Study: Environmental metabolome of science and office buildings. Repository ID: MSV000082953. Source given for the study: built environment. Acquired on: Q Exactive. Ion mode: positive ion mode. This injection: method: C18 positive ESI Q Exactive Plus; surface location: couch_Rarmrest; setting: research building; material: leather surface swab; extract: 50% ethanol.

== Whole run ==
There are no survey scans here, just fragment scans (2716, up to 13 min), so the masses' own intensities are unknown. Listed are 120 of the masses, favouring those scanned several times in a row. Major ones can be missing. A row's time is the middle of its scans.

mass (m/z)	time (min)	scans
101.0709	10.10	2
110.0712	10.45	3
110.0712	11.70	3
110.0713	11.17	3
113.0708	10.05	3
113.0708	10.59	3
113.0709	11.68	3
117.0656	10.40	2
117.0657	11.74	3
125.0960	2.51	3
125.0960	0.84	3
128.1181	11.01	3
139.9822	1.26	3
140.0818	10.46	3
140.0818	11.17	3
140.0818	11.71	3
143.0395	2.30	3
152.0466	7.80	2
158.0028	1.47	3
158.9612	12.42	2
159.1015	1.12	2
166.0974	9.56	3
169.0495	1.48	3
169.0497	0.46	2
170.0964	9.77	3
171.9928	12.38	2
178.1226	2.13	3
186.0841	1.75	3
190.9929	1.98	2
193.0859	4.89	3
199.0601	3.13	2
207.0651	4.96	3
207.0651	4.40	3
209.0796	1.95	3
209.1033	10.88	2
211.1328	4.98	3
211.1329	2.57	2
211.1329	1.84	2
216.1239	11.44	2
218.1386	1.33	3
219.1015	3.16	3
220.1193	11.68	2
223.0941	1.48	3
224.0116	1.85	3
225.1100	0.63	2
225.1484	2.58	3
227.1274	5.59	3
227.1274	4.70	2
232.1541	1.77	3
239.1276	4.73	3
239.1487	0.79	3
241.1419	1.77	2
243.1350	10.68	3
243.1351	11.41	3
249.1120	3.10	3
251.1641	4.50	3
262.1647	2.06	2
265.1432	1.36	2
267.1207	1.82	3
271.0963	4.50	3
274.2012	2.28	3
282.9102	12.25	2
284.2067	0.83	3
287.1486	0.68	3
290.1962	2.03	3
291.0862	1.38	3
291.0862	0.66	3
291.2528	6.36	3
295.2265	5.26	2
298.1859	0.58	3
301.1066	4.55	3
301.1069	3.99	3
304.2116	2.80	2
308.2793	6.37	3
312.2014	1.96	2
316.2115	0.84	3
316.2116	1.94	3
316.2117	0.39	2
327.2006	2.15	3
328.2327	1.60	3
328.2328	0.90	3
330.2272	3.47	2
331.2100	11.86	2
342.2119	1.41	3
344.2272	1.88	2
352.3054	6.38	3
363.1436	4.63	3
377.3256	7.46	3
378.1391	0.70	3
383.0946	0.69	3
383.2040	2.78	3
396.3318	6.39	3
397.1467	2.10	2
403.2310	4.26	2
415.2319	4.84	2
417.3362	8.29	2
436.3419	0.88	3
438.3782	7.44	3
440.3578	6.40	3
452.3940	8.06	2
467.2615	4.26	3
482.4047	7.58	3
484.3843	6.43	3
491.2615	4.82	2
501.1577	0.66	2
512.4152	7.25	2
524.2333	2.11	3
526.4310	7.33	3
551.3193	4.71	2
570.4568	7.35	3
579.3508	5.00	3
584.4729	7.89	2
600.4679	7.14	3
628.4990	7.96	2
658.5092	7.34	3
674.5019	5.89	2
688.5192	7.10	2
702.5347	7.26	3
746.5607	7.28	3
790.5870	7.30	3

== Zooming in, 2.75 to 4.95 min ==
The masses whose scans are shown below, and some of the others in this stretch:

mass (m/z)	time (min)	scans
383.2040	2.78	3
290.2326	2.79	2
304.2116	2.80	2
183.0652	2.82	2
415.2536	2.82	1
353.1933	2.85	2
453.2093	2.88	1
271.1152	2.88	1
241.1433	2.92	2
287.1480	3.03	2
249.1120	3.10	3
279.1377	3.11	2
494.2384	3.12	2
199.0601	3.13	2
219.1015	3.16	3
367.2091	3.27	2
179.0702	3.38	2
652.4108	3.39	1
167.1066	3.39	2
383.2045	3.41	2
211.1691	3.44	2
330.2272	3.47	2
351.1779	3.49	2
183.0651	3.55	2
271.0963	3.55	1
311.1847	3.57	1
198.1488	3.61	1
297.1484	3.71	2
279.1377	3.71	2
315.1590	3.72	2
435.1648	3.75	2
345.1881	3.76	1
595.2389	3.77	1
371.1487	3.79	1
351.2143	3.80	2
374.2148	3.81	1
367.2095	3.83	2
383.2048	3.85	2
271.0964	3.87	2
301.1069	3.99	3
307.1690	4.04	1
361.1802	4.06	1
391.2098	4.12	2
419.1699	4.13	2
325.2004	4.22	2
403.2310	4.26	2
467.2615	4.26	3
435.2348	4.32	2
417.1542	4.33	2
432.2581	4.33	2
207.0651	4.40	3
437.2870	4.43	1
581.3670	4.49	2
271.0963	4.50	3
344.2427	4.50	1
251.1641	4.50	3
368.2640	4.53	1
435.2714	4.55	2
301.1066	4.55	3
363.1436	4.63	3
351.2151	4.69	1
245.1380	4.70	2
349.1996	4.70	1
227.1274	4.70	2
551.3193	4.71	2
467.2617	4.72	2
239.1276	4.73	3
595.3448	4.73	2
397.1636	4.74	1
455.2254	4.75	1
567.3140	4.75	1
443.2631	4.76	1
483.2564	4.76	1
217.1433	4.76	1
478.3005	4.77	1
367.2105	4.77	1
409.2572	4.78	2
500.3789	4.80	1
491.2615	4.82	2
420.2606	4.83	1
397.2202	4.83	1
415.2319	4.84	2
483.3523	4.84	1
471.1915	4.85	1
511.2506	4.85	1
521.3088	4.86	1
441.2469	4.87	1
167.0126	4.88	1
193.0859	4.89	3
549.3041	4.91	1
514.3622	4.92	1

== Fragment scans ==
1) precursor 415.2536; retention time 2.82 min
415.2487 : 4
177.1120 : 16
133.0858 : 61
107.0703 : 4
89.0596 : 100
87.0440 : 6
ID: Nonaethylene glycol, C18H38O10, [M+H]+, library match (level 2). SMILES C(COCCOCCOCCOCCOCCO)OCCOCCOCCO.
Assigned peaks:
87.0440 C4H7O2+
89.0596 C4H9O2+
107.0703 C4H11O3+
133.0858 C6H13O3+
177.1120 C8H17O4+
415.2487 C18H39O10+ precursor

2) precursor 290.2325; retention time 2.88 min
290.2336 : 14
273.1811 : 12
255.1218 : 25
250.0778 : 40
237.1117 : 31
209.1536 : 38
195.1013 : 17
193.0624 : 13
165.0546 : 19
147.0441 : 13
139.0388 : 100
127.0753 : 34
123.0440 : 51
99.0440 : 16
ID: Tentative composition C15H32NO4+.

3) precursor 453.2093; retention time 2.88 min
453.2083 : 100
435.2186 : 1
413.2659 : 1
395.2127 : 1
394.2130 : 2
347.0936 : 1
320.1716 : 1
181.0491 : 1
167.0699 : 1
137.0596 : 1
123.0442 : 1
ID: Comes out with scan 1, and the two masses fit one molecule, C18H38O10, as [M+H]+ there and [M+K]+ here. That would make the ion C18H38KO10+.

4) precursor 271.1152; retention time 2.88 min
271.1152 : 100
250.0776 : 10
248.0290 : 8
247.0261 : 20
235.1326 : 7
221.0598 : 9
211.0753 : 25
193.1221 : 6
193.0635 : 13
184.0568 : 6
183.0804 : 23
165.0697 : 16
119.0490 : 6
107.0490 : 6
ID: The ion is C11H20NaO6+. Another ion of the same compound would help confirm this.

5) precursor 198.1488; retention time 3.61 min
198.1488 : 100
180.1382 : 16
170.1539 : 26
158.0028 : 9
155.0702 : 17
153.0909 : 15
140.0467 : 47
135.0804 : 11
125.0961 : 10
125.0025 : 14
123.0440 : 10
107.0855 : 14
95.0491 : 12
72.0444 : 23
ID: Tentative composition C11H20NO2+.
Assigned peaks:
72.0444 C3H6NO+
95.0491 C6H7O+
107.0855 C8H11+
125.0961 C8H13O+
135.0804 C9H11O+
153.0909 C9H13O2+
170.1539 C10H20NO+
180.1382 C11H18NO+
198.1488 C11H20NO2+ precursor

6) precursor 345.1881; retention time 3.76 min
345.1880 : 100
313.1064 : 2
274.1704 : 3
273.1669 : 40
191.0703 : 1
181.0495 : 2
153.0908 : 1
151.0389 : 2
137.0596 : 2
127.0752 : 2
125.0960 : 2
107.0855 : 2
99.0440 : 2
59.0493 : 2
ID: Likely formula C15H30O7 ([M+Na]+, ion C15H30NaO7+). This scan alone may not settle the call.
Assigned peaks:
99.0440 C5H7O2+
125.0960 C8H13O+
127.0752 C7H11O2+
137.0596 C8H9O2+
151.0389 C8H7O3+
273.1669 C12H26NaO5+
345.1880 C15H30NaO7+ precursor
Candidates for C15H30O7 [M+Na]+, with the chance of each:
CCCCOCCOCCOCCOCCOCCC(=O)O 39%
CC(O)COC(C)COC(C)COC(C)COCCC(=O)O 7%
none of these 54%

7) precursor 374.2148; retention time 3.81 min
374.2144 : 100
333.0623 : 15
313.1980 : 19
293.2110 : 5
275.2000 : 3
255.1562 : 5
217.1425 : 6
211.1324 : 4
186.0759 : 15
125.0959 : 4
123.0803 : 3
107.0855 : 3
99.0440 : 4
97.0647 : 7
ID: Low-mass fragments fit 125.0959 C8H13O+, 123.0803 C8H11O+, 107.0855 C8H11+, 99.0440 C5H7O2+, 97.0647 C6H9O+. Formula: undetermined. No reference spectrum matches.

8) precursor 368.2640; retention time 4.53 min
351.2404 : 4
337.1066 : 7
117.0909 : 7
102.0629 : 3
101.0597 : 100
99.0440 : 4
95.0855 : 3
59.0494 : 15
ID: Likely formula C17H34O7 ([M+NH4]+, ion C17H38NO7+).
Assigned peaks:
59.0494 C3H7O+
101.0597 C5H9O2+
117.0909 C6H13O2+

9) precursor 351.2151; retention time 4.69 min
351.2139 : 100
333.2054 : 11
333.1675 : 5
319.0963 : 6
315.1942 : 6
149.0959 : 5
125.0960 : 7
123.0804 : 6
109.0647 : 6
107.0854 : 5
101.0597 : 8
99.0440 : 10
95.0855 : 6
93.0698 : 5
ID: Mass differences fit H2O to 333.2054, 2 H2O to 315.1942. Formula candidates: C20H31O5+ 0.88. Under C20H31O5+: fragments: 333.2054 C20H29O4+, 315.1942 C20H27O3+, 149.0959 C10H13O+, 125.0960 C8H13O+, 123.0804 C8H11O+, 109.0647 C7H9O+, 107.0854 C8H11+, 101.0597 C5H9O2+, 99.0440 C5H7O2+, 95.0855 C7H11+, 93.0698 C7H9+. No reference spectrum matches.

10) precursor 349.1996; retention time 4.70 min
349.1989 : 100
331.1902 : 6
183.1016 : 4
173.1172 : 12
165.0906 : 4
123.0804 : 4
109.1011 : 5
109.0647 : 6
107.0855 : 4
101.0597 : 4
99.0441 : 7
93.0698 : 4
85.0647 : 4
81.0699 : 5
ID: Tentative composition C20H29O5+. This scan alone may not settle the call.
Assigned peaks:
81.0699 C6H9+
85.0647 C5H9O+
93.0698 C7H9+
99.0441 C5H7O2+
101.0597 C5H9O2+
107.0855 C8H11+
109.0647 C7H9O+
109.1011 C8H13+
123.0804 C8H11O+
165.0906 C10H13O2+
173.1172 C9H17O3+
183.1016 C10H15O3+
331.1902 C20H27O4+
349.1989 C20H29O5+ precursor

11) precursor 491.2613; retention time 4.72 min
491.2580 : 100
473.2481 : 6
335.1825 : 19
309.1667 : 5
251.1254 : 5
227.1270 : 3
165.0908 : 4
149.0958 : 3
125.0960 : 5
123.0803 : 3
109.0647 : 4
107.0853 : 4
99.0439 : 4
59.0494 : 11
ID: Low-mass fragments fit 149.0958 C10H13O+, 125.0960 C8H13O+, 123.0803 C8H11O+, 109.0647 C7H9O+, 107.0853 C8H11+, 99.0439 C5H7O2+, 59.0494 C3H7O+. Formula: undetermined. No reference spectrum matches.

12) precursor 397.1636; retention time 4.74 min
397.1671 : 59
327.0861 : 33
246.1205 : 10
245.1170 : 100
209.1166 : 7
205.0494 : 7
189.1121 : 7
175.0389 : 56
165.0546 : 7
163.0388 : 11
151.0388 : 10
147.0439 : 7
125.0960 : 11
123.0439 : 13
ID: Formula candidates: C23H25O6+ 0.65. Under C23H25O6+: fragment formulas: 327.0861 C18H15O6+, 245.1170 C15H17O3+, 209.1166 C12H17O3+, 205.0494 C11H9O4+, 189.1121 C9H17O4+, 175.0389 C10H7O3+, 165.0546 C9H9O3+, 163.0388 C9H7O3+, 151.0388 C8H7O3+, 147.0439 C9H7O2+, 125.0960 C8H13O+, 123.0439 C7H7O2+. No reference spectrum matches.

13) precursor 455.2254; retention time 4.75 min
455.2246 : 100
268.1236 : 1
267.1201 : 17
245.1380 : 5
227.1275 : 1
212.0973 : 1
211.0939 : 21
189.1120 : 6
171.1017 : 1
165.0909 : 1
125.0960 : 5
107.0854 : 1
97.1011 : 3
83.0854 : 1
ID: Tentative composition C21H36NaO9+.
Assigned peaks:
83.0854 C6H11+
97.1011 C7H13+
107.0854 C8H11+
125.0960 C8H13O+
165.0909 C10H13O2+
171.1017 C9H15O3+
189.1120 C9H17O4+
211.0939 C9H16NaO4+
227.1275 C12H19O4+
245.1380 C12H21O5+
267.1201 C12H20NaO5+
455.2246 C21H36NaO9+ precursor

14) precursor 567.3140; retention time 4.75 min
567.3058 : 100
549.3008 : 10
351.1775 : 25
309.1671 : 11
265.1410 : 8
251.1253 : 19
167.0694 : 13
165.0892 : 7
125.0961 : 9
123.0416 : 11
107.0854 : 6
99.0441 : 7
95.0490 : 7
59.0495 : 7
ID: Low-mass fragments fit 125.0961 C8H13O+, 107.0854 C8H11+, 99.0441 C5H7O2+, 95.0490 C6H7O+, 59.0495 C3H7O+. Formula: undetermined. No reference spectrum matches.

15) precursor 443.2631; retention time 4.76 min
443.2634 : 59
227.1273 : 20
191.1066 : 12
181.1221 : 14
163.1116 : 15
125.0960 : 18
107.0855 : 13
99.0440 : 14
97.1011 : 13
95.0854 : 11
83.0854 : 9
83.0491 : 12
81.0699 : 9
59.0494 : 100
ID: The ion is C23H39O8+. This scan alone may not settle the call.
Assigned peaks:
59.0494 C3H7O+
81.0699 C6H9+
83.0491 C5H7O+
83.0854 C6H11+
95.0854 C7H11+
97.1011 C7H13+
99.0440 C5H7O2+
107.0855 C8H11+
125.0960 C8H13O+
163.1116 C11H15O+
181.1221 C11H17O2+
191.1066 C12H15O2+
227.1273 C12H19O4+
443.2634 C23H39O8+ precursor

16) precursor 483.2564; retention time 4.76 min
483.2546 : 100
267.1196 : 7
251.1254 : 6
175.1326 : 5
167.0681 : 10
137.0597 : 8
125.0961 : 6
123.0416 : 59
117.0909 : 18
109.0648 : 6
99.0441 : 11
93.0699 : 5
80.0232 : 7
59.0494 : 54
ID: Tentative composition C23H40NaO9+. Another ion of the same compound would help confirm this.
Assigned peaks:
59.0494 C3H7O+
93.0699 C7H9+
99.0441 C5H7O2+
109.0648 C7H9O+
117.0909 C6H13O2+
123.0416 C5H8NaO2+
125.0961 C8H13O+
137.0597 C8H9O2+
167.0681 C7H12NaO3+
175.1326 C9H19O3+
251.1254 C12H20NaO4+
267.1196 C12H20NaO5+
483.2546 C23H40NaO9+ precursor

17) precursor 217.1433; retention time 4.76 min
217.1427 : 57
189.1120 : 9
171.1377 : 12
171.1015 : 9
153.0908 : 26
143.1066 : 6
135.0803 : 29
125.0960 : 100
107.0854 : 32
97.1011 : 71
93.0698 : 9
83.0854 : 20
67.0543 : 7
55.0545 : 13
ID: Tentatively azelaic acid monoethyl ester, CCOC(=O)CCCCCCCC(=O)O (C11H20O4, [M+H]+).
Assigned peaks:
55.0545 C4H7+
67.0543 C5H7+
83.0854 C6H11+
93.0698 C7H9+
97.1011 C7H13+
107.0854 C8H11+
125.0960 C8H13O+
135.0803 C9H11O+
143.1066 C8H15O2+
153.0908 C9H13O2+
171.1015 C9H15O3+
171.1377 C10H19O2+
189.1120 C9H17O4+
217.1427 C11H21O4+ precursor
Candidates for C11H20O4 [M+H]+, with the chance of each:
azelaic acid monoethyl ester, CCOC(=O)CCCCCCCC(=O)O 55%
Undecanedioic acid, O=C(O)CCCCCCCCCC(=O)O 3%
none of these 42%

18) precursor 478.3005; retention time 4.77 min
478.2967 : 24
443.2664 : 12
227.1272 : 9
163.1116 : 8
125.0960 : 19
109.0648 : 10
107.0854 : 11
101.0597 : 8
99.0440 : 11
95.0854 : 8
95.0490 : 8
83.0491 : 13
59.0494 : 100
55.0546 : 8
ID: Likely formula C23H40O9 ([M+NH4]+, ion C23H44NO9+).
Assigned peaks:
55.0546 C4H7+
59.0494 C3H7O+
83.0491 C5H7O+
95.0490 C6H7O+
95.0854 C7H11+
99.0440 C5H7O2+
101.0597 C5H9O2+
107.0854 C8H11+
109.0648 C7H9O+
125.0960 C8H13O+
163.1116 C11H15O+
227.1272 C12H19O4+
478.2967 C23H44NO9+ precursor

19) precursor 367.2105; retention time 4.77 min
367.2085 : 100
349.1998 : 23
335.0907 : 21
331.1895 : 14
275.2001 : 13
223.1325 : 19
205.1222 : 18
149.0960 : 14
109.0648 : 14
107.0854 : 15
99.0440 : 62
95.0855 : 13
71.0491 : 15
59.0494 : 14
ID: Tentative composition C18H32NaO6+.
Assigned peaks:
59.0494 C3H7O+
71.0491 C4H7O+
95.0855 C7H11+
99.0440 C5H7O2+
107.0854 C8H11+
109.0648 C7H9O+
149.0960 C10H13O+
223.1325 C13H19O3+
275.2001 C18H27O2+
367.2085 C18H32NaO6+ precursor

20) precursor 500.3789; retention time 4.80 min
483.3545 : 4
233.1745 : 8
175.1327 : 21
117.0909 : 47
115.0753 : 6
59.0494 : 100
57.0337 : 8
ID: Likely PPG (8), CC(O)COC(C)COC(C)COC(C)COC(C)COC(C)COC(C)COC(C)CO (C24H50O9, [M+NH4]+).
Assigned peaks:
57.0337 C3H5O+
59.0494 C3H7O+
115.0753 C6H11O2+
117.0909 C6H13O2+
175.1327 C9H19O3+
233.1745 C12H25O4+
Candidates for C24H50O9 [M+NH4]+, with the chance of each:
PPG (8), CC(O)COC(C)COC(C)COC(C)COC(C)COC(C)COC(C)COC(C)CO 72%
CC(O)COC(C)COC(C)COC(C)COCC(C)OCC(C)OCC(C)OCC(C)O 6%
none of these 22%

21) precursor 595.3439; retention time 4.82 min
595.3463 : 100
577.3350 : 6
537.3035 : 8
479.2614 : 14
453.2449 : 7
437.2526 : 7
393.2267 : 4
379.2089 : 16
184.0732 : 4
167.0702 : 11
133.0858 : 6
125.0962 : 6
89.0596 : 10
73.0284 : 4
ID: Likely formula C30H52O10 ([M+Na]+, ion C30H52NaO10+). This scan alone may not settle the call.
Assigned peaks:
73.0284 C3H5O2+
89.0596 C4H9O2+
125.0962 C8H13O+
133.0858 C6H13O3+
167.0702 C9H11O3+
379.2089 C19H32NaO6+
393.2267 C22H33O6+
437.2526 C24H37O7+
453.2449 C22H38NaO8+
479.2614 C24H40NaO8+
577.3350 C30H50NaO9+
595.3463 C30H52NaO10+ precursor

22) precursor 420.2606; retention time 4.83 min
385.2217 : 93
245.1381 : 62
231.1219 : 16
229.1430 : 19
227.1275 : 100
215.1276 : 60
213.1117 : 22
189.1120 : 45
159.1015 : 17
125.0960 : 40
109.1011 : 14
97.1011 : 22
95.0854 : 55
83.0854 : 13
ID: Tentative composition C20H38NO8+.
Assigned peaks:
83.0854 C6H11+
95.0854 C7H11+
97.1011 C7H13+
109.1011 C8H13+
125.0960 C8H13O+
159.1015 C8H15O3+
189.1120 C9H17O4+
213.1117 C11H17O4+
215.1276 C11H19O4+
227.1275 C12H19O4+
229.1430 C12H21O4+
231.1219 C11H19O5+
245.1381 C12H21O5+
385.2217 C20H33O7+

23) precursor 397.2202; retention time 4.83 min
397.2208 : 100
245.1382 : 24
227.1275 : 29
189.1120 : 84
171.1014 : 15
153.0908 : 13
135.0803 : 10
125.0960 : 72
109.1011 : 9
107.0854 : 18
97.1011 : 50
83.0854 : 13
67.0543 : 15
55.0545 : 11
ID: Low-mass fragments fit 171.1014 C9H15O3+, 135.0803 C9H11O+, 125.0960 C8H13O+, 109.1011 C8H13+, 107.0854 C8H11+, 97.1011 C7H13+, 83.0854 C6H11+, 67.0543 C5H7+, 55.0545 C4H7+. Formula candidates: C19H34NaO7+ 0.10. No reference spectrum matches.

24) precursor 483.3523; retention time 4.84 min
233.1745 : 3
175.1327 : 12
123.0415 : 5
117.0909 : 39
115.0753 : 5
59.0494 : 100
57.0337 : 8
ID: Appears at about the same time as scan 20, and the two masses fit one molecule, C24H50O9, as [M+NH4]+ there and [M+H]+ here. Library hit: PPG (8); C24H50O9; [M+H]+; CC(O)COC(C)COC(C)COC(C)COC(C)COC(C)COC(C)COC(C)CO. No standard was run, so an isomer is possible.
Assigned peaks:
57.0337 C3H5O+
59.0494 C3H7O+
115.0753 C6H11O2+
117.0909 C6H13O2+
175.1327 C9H19O3+
233.1745 C12H25O4+

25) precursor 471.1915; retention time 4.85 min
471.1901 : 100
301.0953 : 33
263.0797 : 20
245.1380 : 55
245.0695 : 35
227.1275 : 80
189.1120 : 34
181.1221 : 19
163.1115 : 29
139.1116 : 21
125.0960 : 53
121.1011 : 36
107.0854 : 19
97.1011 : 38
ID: Low-mass fragments fit 163.1115 C11H15O+, 139.1116 C9H15O+, 125.0960 C8H13O+, 121.1011 C9H13+, 107.0854 C8H11+, 97.1011 C7H13+. Formula: undetermined. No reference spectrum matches.

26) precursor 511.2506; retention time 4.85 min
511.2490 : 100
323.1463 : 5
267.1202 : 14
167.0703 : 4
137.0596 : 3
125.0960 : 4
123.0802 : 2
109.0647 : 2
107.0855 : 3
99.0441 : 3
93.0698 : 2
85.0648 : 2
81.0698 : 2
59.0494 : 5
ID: Tentative composition C24H40NaO10+.
Assigned peaks:
59.0494 C3H7O+
81.0698 C6H9+
85.0648 C5H9O+
93.0698 C7H9+
99.0441 C5H7O2+
107.0855 C8H11+
109.0647 C7H9O+
123.0802 C8H11O+
125.0960 C8H13O+
137.0596 C8H9O2+
167.0703 C9H11O3+
267.1202 C12H20NaO5+
323.1463 C15H24NaO6+
511.2490 C24H40NaO10+ precursor

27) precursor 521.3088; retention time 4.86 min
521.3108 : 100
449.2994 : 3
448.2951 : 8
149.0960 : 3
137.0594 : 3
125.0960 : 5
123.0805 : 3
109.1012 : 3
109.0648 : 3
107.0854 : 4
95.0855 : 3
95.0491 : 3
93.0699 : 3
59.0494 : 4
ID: Appears at about the same time as scan 20, and together they fit one molecule, C24H50O9, as [M+NH4]+ there and [M+K]+ here. So this ion is probably C24H50KO9+.
Assigned peaks:
59.0494 C3H7O+
93.0699 C7H9+
95.0491 C6H7O+
95.0855 C7H11+
107.0854 C8H11+
109.0648 C7H9O+
109.1012 C8H13+
123.0805 C8H11O+
125.0960 C8H13O+
137.0594 C8H9O2+
149.0960 C10H13O+
521.3108 C24H50KO9+ precursor

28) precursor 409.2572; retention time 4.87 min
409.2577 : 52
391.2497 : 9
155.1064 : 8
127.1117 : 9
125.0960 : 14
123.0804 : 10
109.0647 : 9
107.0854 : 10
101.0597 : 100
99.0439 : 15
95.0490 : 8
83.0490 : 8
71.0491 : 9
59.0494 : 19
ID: Formula candidates: C23H37O6+ 0.82. Under C23H37O6+: peaks explained: 155.1064 C9H15O2+, 127.1117 C8H15O+, 125.0960 C8H13O+, 123.0804 C8H11O+, 109.0647 C7H9O+, 107.0854 C8H11+, 101.0597 C5H9O2+, 99.0439 C5H7O2+, 95.0490 C6H7O+, 83.0490 C5H7O+, 71.0491 C4H7O+, 59.0494 C3H7O+. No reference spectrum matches.

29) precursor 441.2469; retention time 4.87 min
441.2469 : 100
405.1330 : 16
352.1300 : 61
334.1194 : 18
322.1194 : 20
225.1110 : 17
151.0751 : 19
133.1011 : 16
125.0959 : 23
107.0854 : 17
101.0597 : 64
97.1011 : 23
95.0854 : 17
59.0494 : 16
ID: Low-mass fragments fit 133.1011 C10H13+, 125.0959 C8H13O+, 107.0854 C8H11+, 101.0597 C5H9O2+, 97.1011 C7H13+, 95.0854 C7H11+, 59.0494 C3H7O+. Formula: undetermined. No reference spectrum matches.

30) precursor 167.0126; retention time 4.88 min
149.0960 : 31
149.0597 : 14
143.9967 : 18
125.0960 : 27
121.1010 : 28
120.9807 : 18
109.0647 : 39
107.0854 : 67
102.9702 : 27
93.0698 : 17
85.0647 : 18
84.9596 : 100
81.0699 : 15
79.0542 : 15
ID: Reads as inorganic or metal-containing ion. This scan alone may not settle the call.

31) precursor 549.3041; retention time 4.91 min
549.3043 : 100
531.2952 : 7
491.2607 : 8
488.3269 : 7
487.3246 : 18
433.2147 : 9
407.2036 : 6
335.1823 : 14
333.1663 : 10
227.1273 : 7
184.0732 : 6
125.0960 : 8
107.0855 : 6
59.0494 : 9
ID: Low-mass fragments fit 125.0960 C8H13O+, 107.0855 C8H11+, 59.0494 C3H7O+. Formula: undetermined. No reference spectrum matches.

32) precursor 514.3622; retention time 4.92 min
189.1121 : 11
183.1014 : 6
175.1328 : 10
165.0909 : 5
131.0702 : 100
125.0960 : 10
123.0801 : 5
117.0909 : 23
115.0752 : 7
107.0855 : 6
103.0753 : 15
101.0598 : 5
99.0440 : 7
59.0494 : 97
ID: Low-mass fragments fit 131.0702 C6H11O3+, 125.0960 C8H13O+, 117.0909 C6H13O2+, 115.0752 C6H11O2+, 107.0855 C8H11+, 103.0753 C5H11O2+, 99.0440 C5H7O2+, 59.0494 C3H7O+. Formula: undetermined. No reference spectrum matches.

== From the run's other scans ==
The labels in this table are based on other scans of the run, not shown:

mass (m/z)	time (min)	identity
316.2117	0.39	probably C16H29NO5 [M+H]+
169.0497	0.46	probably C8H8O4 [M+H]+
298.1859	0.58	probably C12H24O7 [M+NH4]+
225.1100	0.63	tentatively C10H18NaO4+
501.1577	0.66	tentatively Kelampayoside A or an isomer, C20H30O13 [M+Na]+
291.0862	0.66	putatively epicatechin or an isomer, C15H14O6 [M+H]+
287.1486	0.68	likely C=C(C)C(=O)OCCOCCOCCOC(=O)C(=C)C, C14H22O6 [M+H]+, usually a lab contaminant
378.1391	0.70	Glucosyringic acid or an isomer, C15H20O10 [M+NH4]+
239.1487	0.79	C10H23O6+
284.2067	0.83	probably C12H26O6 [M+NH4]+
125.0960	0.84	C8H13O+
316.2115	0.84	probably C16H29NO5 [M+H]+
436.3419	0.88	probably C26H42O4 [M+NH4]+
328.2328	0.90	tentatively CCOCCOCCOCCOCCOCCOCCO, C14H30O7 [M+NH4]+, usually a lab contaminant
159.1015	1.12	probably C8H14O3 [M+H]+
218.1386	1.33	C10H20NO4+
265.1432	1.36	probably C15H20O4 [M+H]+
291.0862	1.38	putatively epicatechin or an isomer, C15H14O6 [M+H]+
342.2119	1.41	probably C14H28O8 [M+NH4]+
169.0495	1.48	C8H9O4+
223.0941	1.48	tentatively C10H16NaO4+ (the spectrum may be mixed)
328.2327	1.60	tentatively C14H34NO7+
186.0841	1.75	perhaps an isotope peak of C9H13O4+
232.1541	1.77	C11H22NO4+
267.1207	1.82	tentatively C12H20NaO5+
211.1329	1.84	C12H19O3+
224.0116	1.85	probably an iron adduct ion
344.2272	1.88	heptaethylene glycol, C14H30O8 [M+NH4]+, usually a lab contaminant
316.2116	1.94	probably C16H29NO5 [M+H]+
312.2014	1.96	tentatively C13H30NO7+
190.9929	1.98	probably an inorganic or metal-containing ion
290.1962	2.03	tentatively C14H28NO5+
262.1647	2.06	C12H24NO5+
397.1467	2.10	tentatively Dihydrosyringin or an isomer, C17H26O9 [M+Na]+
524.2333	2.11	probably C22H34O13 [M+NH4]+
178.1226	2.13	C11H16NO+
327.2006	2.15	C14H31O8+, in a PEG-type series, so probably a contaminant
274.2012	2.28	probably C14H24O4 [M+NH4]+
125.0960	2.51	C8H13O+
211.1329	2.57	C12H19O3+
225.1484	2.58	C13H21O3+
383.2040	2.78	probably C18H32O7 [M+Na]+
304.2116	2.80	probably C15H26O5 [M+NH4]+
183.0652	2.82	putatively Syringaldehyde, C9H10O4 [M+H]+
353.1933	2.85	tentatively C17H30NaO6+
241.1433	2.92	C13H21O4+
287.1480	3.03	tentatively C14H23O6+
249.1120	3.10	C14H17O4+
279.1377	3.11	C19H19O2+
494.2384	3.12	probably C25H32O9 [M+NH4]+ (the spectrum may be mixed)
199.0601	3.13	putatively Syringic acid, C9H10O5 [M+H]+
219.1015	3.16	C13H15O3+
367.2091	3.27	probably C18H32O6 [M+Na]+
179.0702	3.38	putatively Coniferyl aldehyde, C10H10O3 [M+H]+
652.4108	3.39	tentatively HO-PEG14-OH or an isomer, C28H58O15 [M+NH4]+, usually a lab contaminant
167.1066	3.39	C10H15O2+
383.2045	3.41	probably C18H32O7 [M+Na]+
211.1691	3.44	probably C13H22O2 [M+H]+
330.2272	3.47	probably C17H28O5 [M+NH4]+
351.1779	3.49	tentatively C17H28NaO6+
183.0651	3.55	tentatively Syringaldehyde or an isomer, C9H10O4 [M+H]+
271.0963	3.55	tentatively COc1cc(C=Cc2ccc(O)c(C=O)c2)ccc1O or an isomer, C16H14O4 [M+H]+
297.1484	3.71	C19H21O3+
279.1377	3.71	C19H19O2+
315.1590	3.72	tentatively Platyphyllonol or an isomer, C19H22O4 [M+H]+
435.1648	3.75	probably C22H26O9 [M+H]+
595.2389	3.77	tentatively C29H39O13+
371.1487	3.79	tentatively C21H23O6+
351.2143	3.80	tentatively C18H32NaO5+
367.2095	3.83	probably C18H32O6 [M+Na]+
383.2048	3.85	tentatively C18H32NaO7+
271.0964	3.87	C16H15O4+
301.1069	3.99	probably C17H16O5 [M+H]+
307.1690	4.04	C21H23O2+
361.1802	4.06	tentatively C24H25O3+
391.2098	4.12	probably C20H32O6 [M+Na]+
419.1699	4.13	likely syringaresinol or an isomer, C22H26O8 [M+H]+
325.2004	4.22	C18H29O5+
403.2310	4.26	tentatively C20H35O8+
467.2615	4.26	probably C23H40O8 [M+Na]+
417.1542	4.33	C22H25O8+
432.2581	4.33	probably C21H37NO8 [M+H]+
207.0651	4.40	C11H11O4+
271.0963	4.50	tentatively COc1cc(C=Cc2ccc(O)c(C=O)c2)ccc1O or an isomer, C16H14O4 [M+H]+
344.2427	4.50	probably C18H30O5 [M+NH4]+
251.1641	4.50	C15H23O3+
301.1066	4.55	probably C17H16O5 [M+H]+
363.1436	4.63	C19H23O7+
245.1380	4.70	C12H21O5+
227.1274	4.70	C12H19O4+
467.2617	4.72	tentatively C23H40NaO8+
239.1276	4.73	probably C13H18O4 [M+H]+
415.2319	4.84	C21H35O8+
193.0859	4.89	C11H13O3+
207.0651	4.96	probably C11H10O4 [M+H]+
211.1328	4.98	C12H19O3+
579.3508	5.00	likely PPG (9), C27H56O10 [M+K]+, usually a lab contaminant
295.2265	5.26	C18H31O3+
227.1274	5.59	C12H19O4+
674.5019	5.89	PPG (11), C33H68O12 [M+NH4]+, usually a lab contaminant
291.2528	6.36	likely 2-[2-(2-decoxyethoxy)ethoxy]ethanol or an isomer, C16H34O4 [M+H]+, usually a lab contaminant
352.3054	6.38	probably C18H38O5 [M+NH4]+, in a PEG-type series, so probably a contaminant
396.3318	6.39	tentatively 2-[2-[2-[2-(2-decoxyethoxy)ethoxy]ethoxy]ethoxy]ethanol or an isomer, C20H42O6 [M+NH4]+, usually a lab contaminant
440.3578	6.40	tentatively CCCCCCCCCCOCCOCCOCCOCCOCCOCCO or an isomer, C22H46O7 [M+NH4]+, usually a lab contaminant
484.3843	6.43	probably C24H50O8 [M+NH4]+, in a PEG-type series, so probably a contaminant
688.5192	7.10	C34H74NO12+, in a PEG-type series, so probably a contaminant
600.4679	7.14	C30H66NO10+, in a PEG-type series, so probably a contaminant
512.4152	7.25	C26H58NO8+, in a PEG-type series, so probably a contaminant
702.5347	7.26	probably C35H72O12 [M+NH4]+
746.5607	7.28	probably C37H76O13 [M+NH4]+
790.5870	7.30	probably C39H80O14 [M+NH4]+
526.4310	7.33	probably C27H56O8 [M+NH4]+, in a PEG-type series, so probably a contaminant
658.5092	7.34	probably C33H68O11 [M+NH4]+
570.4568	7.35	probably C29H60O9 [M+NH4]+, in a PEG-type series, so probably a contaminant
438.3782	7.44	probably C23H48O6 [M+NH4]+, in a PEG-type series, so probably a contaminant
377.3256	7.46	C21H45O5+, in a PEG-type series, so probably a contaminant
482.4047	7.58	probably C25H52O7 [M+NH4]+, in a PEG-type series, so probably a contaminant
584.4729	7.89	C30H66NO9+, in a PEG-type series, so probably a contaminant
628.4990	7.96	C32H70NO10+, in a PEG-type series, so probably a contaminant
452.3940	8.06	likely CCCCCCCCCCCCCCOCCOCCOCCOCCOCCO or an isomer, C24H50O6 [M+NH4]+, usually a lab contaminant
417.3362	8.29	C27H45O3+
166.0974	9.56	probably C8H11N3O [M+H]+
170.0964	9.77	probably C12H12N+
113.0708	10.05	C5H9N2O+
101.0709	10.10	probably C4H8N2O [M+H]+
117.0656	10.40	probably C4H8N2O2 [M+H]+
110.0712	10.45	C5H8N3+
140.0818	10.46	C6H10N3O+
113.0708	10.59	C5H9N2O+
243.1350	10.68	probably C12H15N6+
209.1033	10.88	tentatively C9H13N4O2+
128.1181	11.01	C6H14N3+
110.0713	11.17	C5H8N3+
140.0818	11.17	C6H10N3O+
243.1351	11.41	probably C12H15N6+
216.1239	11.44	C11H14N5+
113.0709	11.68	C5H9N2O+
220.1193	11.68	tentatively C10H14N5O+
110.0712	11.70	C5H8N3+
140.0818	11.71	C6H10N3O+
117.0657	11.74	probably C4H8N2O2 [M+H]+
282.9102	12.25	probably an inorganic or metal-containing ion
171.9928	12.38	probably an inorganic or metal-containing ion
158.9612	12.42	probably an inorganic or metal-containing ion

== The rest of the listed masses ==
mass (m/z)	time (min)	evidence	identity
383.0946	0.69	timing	probably [M+Na]+ of the molecule that gives 378.1391 (Glucosyringic acid or an isomer)
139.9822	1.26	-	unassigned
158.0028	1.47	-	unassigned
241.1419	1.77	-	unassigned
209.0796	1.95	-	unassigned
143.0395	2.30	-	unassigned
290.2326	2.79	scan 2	tentatively C15H32NO4+
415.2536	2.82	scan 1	putatively Nonaethylene glycol, C18H38O10 [M+H]+, usually a lab contaminant
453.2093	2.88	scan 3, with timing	probably [M+K]+ of the molecule that gives 415.2536 (putatively Nonaethylene glycol), usually a lab contaminant
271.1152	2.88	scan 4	probably C11H20NaO6+
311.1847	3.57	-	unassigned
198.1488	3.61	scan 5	tentatively C11H20NO2+
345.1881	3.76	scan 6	probably C15H30O7 [M+Na]+
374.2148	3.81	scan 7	unassigned
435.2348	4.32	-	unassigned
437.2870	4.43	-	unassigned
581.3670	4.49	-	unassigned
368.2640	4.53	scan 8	probably C17H34O7 [M+NH4]+
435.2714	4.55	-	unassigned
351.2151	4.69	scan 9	unassigned
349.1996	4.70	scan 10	tentatively C20H29O5+
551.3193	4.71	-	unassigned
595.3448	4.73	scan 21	probably C30H52O10 [M+Na]+
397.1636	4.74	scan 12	unassigned
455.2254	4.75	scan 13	tentatively C21H36NaO9+
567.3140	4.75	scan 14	unassigned
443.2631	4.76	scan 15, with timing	probably [M+H-H2O]+ of the molecule that gives 478.3005 (C23H40O9)
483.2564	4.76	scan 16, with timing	probably [M+Na]+ of the molecule that gives 478.3005 (C23H40O9)
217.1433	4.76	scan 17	tentatively azelaic acid monoethyl ester, C11H20O4 [M+H]+
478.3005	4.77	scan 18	probably C23H40O9 [M+NH4]+
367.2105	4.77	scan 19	tentatively C18H32NaO6+
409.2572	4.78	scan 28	unassigned
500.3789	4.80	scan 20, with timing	probably [M+NH4]+ of the molecule that gives 483.3523 (putatively PPG (8)), usually a lab contaminant
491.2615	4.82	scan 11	unassigned
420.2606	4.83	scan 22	tentatively C20H38NO8+
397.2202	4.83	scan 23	unassigned
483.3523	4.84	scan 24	putatively PPG (8), C24H50O9 [M+H]+, usually a lab contaminant
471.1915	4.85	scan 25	unassigned
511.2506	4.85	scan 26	tentatively C24H40NaO10+
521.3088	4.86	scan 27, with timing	probably [M+K]+ of the molecule that gives 483.3523 (putatively PPG (8)), usually a lab contaminant
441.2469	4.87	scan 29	unassigned
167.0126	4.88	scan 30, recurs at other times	probably an inorganic or metal-containing ion (perhaps background, or a peak's tail)
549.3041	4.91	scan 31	unassigned
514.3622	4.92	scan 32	unassigned
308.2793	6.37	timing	probably [M+NH4]+ of the molecule that gives 291.2528 (likely 2-[2-(2-decoxyethoxy)ethoxy]ethanol or an isomer), usually a lab contaminant
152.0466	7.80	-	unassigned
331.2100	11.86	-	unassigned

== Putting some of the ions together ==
- At 0.70 min, 2 masses probably come from one molecule, Glucosyringic acid or an isomer (C15H20O10): 378.1391 [M+NH4]+ and 383.0946 [M+Na]+.
- At 2.82 min, 2 masses probably come from one molecule, putatively Nonaethylene glycol (C18H38O10), usually a lab contaminant: 415.2536 [M+H]+ and 453.2093 [M+K]+.
- At 4.77 min, 3 masses probably come from one molecule, C23H40O9: 478.3005 [M+NH4]+, 483.2564 [M+Na]+ and 443.2631 [M+H-H2O]+.
- At 4.84 min, 3 masses probably come from one molecule, putatively PPG (8) (C24H50O9), usually a lab contaminant: 483.3523 [M+H]+, 500.3789 [M+NH4]+ and 521.3088 [M+K]+.
- At 6.36 min, 2 masses probably come from one molecule, likely 2-[2-(2-decoxyethoxy)ethoxy]ethanol or an isomer (C16H34O4), usually a lab contaminant: 291.2528 [M+H]+ and 308.2793 [M+NH4]+.